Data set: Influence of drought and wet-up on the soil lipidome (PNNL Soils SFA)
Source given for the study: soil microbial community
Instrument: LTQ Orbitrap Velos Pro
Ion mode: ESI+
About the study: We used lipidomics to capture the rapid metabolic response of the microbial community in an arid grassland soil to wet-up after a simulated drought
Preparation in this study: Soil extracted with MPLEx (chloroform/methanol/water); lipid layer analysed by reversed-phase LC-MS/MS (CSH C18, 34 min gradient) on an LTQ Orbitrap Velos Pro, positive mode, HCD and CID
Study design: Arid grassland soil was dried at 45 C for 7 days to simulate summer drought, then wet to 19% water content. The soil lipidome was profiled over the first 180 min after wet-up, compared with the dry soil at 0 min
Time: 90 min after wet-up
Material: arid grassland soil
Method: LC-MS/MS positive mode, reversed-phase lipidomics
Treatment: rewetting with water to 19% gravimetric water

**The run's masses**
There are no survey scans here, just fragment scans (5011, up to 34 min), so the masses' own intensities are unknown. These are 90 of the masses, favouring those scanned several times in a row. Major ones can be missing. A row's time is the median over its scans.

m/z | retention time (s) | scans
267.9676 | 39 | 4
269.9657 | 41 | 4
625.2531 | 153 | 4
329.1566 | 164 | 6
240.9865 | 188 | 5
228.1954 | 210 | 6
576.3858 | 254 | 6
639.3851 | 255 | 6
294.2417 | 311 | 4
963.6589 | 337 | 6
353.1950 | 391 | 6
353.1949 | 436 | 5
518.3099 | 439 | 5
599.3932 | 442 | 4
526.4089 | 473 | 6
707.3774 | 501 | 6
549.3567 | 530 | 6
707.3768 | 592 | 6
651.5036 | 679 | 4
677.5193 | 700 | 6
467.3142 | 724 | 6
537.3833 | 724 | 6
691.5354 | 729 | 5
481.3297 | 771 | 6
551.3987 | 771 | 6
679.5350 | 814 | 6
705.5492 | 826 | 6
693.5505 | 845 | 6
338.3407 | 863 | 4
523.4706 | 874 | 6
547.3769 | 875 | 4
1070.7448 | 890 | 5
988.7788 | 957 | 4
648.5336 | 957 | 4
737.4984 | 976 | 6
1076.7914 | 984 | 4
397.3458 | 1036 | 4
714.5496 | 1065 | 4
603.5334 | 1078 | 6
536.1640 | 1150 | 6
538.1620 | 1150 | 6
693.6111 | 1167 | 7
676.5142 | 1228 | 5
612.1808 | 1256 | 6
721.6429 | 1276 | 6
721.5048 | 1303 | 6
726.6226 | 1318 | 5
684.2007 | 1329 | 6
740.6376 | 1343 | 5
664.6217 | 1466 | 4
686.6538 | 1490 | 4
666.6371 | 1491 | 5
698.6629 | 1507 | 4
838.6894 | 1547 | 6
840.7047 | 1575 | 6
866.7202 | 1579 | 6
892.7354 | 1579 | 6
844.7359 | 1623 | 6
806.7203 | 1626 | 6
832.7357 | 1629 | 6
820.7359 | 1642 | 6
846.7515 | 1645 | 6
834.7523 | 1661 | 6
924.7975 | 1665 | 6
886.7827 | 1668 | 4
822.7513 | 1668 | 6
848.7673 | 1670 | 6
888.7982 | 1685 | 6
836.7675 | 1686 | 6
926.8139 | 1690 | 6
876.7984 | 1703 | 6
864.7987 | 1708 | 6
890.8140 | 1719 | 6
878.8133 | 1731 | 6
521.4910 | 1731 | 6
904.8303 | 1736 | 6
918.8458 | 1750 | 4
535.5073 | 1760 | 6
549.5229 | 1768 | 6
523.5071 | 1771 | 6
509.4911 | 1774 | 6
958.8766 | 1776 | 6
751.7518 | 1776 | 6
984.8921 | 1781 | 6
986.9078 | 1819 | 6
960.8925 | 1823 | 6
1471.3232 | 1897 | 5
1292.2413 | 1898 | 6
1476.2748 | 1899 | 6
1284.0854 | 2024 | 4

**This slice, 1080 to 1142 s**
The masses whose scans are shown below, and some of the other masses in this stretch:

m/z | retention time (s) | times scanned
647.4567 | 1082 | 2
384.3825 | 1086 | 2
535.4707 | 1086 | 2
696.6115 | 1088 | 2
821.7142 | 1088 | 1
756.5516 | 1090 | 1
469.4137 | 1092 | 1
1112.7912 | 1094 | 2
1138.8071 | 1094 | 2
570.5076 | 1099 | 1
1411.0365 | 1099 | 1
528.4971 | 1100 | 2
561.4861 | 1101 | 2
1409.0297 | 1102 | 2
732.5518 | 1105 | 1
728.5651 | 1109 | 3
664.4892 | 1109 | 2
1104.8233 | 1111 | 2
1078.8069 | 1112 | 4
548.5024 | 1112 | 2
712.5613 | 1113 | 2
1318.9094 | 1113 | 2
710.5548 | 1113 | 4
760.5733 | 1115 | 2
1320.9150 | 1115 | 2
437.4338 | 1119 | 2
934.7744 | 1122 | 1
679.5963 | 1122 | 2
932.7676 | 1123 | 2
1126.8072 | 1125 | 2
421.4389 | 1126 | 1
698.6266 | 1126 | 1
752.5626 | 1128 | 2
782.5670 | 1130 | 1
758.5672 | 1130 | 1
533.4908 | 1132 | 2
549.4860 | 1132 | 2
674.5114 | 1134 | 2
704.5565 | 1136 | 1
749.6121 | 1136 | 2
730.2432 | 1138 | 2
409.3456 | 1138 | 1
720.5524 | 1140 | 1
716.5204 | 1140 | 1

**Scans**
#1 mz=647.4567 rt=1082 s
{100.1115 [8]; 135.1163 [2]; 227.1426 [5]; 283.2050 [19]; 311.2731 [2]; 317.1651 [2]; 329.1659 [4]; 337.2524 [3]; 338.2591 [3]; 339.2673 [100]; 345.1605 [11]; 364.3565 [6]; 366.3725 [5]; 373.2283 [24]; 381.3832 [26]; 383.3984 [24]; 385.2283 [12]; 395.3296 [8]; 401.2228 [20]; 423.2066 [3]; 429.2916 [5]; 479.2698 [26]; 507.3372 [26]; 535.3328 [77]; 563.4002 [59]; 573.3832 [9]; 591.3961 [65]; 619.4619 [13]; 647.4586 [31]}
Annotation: Tentative composition C42H64O3P+. Likely class: Benzene and substituted derivatives.
Possible structures for C42H63O3P [M+H]+ (probability): Irgafos 168, CC(C)(C)c1ccc(OP(Oc2ccc(C(C)(C)C)cc2C(C)(C)C)Oc2ccc(C(C)(C)C)cc2C(C)(C)C)c(C(C)(C)C)c1 (0.24); tris(3,5-ditert-butylphenyl) phosphite, CC(C)(C)c1cc(OP(Oc2cc(C(C)(C)C)cc(C(C)(C)C)c2)Oc2cc(C(C)(C)C)cc(C(C)(C)C)c2)cc(C(C)(C)C)c1 (0.04); other (0.72)
Peak assignments: 647.4586 = C42H64O3P+ precursor; 591.3961 = C38H56O3P+; 535.3328 = C34H48O3P+; 479.2698 = C30H40O3P+; 401.2228 = C24H34O3P+; 345.1605 = C20H26O3P+

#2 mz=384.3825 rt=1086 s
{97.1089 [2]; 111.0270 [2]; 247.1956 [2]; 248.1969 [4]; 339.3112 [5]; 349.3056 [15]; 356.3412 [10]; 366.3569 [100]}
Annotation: Ion formula C24H50NO2+; adduct and structure open. Some main peaks are unassigned, so the spectrum may be mixed.

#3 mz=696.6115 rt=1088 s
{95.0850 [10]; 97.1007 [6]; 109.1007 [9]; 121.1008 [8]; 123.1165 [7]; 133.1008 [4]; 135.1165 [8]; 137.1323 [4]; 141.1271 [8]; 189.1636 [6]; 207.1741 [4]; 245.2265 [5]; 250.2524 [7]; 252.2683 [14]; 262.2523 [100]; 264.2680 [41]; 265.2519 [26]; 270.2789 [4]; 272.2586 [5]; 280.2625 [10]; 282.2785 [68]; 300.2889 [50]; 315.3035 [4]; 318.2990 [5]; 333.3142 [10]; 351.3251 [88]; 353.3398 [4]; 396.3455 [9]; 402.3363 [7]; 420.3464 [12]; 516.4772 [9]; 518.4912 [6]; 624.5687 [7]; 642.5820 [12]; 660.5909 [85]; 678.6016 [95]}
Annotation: A weak lead: Cer 42:2;O5, C42H81NO6, [M+H]+.
Peak assignments: 678.6016 = C42H80NO5+; 660.5909 = C42H78NO4+; 642.5820 = C42H76NO3+; 624.5687 = C42H74NO2+; 518.4912 = C34H64NO2+; 396.3455 = C24H46NO3+; 351.3251 = C23H43O2+; 333.3142 = C23H41O+; 318.2990 = C18H40NO3+; 300.2889 = C18H38NO2+; 282.2785 = C18H36NO+; 280.2625 = C18H34NO+; 272.2586 = C16H34NO2+; 265.2519 = C18H33O+; 264.2680 = C18H34N+; 262.2523 = C18H32N+; 252.2683 = C17H34N+; 250.2524 = C17H32N+; 245.2265 = C18H29+; 189.1636 = C14H21+; 141.1271 = C9H17O+; 135.1165 = C10H15+; 123.1165 = C9H15+; 121.1008 = C9H13+; 109.1007 = C8H13+; 97.1007 = C7H13+; 95.0850 = C7H11+

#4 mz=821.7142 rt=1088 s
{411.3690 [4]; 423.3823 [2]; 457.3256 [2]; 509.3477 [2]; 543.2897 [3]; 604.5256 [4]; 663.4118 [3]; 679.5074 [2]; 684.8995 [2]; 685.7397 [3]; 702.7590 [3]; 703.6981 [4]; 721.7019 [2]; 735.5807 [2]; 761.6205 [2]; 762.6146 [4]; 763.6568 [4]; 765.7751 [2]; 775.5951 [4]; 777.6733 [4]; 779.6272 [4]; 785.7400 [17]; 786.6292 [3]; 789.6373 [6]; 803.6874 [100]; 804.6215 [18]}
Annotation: Tentative composition C58H93O2+. This ion alone may not settle the call. Some main peaks are unassigned, so the spectrum may be mixed.

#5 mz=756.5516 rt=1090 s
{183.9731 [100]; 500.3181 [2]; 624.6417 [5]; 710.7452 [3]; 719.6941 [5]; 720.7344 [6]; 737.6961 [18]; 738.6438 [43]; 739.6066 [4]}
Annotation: Tentative composition C42H79NO8P+. A better scan would help confirm this. Some main peaks are unassigned, so the spectrum may be mixed.

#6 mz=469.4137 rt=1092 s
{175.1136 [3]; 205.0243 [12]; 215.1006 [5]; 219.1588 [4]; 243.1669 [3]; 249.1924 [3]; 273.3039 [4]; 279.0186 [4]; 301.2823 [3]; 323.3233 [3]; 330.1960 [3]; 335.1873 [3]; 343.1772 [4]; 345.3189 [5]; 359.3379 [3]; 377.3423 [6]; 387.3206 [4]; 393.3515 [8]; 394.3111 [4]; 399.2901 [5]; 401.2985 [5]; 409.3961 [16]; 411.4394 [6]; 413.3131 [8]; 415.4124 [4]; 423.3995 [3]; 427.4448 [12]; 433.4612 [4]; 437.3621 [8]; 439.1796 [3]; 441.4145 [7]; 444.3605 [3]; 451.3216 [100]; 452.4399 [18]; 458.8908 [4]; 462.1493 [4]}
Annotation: Ion formula C31H53N2O+; adduct and structure open. A better scan would help confirm this. Some main peaks are unassigned, so the spectrum may be mixed.

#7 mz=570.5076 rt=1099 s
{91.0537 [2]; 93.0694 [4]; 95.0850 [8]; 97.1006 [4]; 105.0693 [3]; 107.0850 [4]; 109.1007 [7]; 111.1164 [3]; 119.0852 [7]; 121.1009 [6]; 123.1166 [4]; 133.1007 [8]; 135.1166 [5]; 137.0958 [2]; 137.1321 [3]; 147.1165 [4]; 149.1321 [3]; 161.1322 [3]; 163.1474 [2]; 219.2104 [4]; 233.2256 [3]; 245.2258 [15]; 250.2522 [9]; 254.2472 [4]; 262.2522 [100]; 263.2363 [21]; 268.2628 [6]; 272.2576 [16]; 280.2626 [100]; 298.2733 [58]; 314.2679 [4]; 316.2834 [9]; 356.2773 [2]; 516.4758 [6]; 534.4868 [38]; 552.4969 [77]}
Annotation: Ion C34H68NO5+, likely [M+H]+ of C34H67NO5; structure open.
Peak assignments: 552.4969 = C34H66NO4+; 534.4868 = C34H64NO3+; 516.4758 = C34H62NO2+; 316.2834 = C18H38NO3+; 298.2733 = C18H36NO2+; 280.2626 = C18H34NO+; 272.2576 = C16H34NO2+; 268.2628 = C17H34NO+; 263.2363 = C18H31O+; 262.2522 = C18H32N+; 250.2522 = C17H32N+; 245.2258 = C18H29+; 219.2104 = C16H27+; 147.1165 = C11H15+; 135.1166 = C10H15+; 133.1007 = C10H13+; 121.1009 = C9H13+; 119.0852 = C9H11+; 109.1007 = C8H13+; 95.0850 = C7H11+

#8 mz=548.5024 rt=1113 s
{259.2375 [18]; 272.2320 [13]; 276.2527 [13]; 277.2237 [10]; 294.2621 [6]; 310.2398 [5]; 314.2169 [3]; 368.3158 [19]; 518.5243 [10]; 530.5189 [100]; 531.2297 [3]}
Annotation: Ion formula C35H66NO3+; adduct and structure open. A better scan would help confirm this. Some main peaks are unassigned, so the spectrum may be mixed.

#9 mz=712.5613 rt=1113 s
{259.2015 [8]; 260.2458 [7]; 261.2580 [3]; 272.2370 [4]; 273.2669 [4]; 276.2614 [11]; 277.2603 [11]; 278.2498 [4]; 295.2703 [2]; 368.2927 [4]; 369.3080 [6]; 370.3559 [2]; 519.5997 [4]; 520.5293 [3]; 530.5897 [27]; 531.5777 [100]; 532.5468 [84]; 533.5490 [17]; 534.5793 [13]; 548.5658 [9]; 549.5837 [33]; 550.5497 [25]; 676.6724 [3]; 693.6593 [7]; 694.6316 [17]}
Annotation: Tentative composition C41H76NO8+. The selected precursor is its M+2 isotope peak.

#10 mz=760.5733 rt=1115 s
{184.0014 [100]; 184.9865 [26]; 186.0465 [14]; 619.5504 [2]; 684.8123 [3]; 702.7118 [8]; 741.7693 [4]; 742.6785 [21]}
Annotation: Tentative composition C42H81NO8P+. The selected precursor is its M+2 isotope peak.

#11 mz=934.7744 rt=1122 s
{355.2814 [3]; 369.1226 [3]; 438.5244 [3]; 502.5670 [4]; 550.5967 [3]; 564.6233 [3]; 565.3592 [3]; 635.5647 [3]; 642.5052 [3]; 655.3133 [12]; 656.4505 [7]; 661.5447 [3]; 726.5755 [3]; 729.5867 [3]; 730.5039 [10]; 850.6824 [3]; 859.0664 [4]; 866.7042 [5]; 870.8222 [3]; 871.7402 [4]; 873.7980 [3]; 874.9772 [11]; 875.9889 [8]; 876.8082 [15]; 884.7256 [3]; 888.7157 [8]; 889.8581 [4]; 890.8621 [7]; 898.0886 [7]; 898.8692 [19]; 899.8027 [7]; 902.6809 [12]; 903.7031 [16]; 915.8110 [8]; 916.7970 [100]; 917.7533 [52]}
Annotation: Tentative composition C60H102NO6+. The selected precursor is its M+2 isotope peak.

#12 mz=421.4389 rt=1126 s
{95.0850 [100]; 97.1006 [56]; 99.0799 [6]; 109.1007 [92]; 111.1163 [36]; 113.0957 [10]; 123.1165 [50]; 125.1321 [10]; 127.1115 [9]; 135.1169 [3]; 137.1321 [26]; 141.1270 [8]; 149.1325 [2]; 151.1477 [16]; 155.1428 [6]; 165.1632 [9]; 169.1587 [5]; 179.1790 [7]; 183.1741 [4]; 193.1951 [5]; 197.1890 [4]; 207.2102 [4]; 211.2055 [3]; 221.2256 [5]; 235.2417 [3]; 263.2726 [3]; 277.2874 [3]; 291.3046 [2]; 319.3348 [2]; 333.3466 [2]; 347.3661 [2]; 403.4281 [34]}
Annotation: Ion C29H57O+, likely [M+H]+ of C29H56O; structure open.
Possible structures for C29H56O [M+H]+ (probability): nonacos-10-en-2-one, CCCCCCCCCCCCCCCCCCC=CCCCCCCCC(C)=O (0.18); other (0.82)
Peak assignments: 403.4281 = C29H55+; 221.2256 = C16H29+; 207.2102 = C15H27+; 193.1951 = C14H25+; 179.1790 = C13H23+; 169.1587 = C11H21O+; 165.1632 = C12H21+; 155.1428 = C10H19O+; 151.1477 = C11H19+; 141.1270 = C9H17O+; 137.1321 = C10H17+; 127.1115 = C8H15O+; 125.1321 = C9H17+; 123.1165 = C9H15+; 113.0957 = C7H13O+; 111.1163 = C8H15+; 109.1007 = C8H13+; 99.0799 = C6H11O+; 97.1006 = C7H13+; 95.0850 = C7H11+

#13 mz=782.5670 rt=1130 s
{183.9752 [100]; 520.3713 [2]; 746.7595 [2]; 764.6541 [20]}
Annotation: Tentative composition C44H81NO8P+. A better scan would help confirm this.

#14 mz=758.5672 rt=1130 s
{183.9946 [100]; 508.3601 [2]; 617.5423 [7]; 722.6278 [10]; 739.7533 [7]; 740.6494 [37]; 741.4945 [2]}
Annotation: Ion C42H81NO8P+, likely [M+H]+ of C42H80NO8P; structure open. Likely class: Glycerophospholipids.

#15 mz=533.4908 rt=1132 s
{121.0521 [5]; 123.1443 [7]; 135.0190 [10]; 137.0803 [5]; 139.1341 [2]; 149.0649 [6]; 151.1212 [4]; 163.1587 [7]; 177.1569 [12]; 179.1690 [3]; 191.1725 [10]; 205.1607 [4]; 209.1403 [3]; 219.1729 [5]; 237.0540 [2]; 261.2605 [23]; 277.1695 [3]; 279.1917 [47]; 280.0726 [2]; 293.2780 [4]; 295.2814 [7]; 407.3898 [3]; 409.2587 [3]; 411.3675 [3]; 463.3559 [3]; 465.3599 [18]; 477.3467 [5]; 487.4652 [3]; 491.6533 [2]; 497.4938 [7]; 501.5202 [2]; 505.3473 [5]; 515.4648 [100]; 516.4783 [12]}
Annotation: Tentative composition C35H65O3+. A better scan would help confirm this. Some main peaks are unassigned, so the spectrum may be mixed.

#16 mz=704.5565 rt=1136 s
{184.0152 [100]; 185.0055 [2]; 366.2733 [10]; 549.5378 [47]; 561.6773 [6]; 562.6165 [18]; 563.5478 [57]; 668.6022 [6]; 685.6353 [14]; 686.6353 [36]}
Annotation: Ion C39H79NO7P+, likely [M+H]+ of C39H78NO7P; structure open. Likely class: Glycerophospholipids.
Peak assignments: 184.0152 = C7H7NO3P+

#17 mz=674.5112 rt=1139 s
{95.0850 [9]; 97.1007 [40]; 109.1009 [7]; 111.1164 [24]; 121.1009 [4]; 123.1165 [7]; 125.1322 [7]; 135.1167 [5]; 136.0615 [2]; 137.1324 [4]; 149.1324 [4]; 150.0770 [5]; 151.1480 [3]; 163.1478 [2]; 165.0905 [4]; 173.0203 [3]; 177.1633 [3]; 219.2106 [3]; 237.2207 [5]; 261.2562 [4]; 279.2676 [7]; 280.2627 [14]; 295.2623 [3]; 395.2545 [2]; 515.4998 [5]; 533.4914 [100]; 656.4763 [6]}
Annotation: Ion C37H73NO7P+, likely [M+H]+ of C37H72NO7P; structure open. Likely class: Glycerophospholipids.
Peak assignments: 533.4914 = C35H65O3+; 515.4998 = C32H67O4+; 280.2627 = C18H34NO+; 279.2676 = C19H35O+; 237.2207 = C16H29O+; 135.1167 = C10H15+; 125.1322 = C9H17+; 123.1165 = C9H15+; 121.1009 = C9H13+; 111.1164 = C8H15+; 109.1009 = C8H13+; 97.1007 = C7H13+; 95.0850 = C7H11+

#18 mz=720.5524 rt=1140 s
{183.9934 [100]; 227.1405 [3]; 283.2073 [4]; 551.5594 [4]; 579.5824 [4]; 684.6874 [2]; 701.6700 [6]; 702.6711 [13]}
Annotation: Tentative composition C39H79NO8P+. A better scan would help confirm this.

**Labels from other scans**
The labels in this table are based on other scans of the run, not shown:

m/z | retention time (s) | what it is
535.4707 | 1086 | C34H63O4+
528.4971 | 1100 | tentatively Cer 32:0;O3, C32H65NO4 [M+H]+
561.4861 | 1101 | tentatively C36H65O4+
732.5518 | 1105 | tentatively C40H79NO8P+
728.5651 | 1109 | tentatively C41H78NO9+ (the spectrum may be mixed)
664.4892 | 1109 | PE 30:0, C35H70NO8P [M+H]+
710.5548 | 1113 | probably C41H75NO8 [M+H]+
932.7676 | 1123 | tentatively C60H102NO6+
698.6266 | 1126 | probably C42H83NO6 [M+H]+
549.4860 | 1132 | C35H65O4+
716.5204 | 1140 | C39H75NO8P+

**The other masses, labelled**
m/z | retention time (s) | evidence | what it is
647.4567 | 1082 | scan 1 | tentatively C42H64O3P+
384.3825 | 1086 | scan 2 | probably C24H50NO2+ (the spectrum may be mixed)
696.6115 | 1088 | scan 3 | tentatively Cer 42:2;O5, C42H81NO6 [M+H]+
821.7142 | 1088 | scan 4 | tentatively C58H93O2+ (the spectrum may be mixed)
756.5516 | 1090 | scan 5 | tentatively C42H79NO8P+ (the spectrum may be mixed)
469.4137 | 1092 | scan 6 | probably C31H53N2O+ (the spectrum may be mixed)
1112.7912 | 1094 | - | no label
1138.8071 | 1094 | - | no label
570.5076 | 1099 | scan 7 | probably C34H67NO5 [M+H]+
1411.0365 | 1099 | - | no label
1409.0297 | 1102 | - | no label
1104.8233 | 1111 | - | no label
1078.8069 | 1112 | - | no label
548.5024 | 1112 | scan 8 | probably C35H66NO3+ (the spectrum may be mixed)
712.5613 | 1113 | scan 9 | perhaps an isotope peak of C41H76NO8+
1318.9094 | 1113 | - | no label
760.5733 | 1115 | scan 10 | perhaps an isotope peak of C42H81NO8P+
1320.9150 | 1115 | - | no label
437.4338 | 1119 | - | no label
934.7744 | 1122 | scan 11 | perhaps an isotope peak of C60H102NO6+
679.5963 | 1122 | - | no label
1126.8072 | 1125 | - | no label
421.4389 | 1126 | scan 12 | probably C29H56O [M+H]+
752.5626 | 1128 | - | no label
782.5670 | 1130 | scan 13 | tentatively C44H81NO8P+
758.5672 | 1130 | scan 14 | probably C42H80NO8P [M+H]+
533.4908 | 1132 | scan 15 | tentatively C35H65O3+ (the spectrum may be mixed)
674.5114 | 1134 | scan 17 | probably C37H72NO7P [M+H]+
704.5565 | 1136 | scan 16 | probably C39H78NO7P [M+H]+
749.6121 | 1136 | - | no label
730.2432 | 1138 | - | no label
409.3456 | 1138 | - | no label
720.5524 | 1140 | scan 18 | tentatively C39H79NO8P+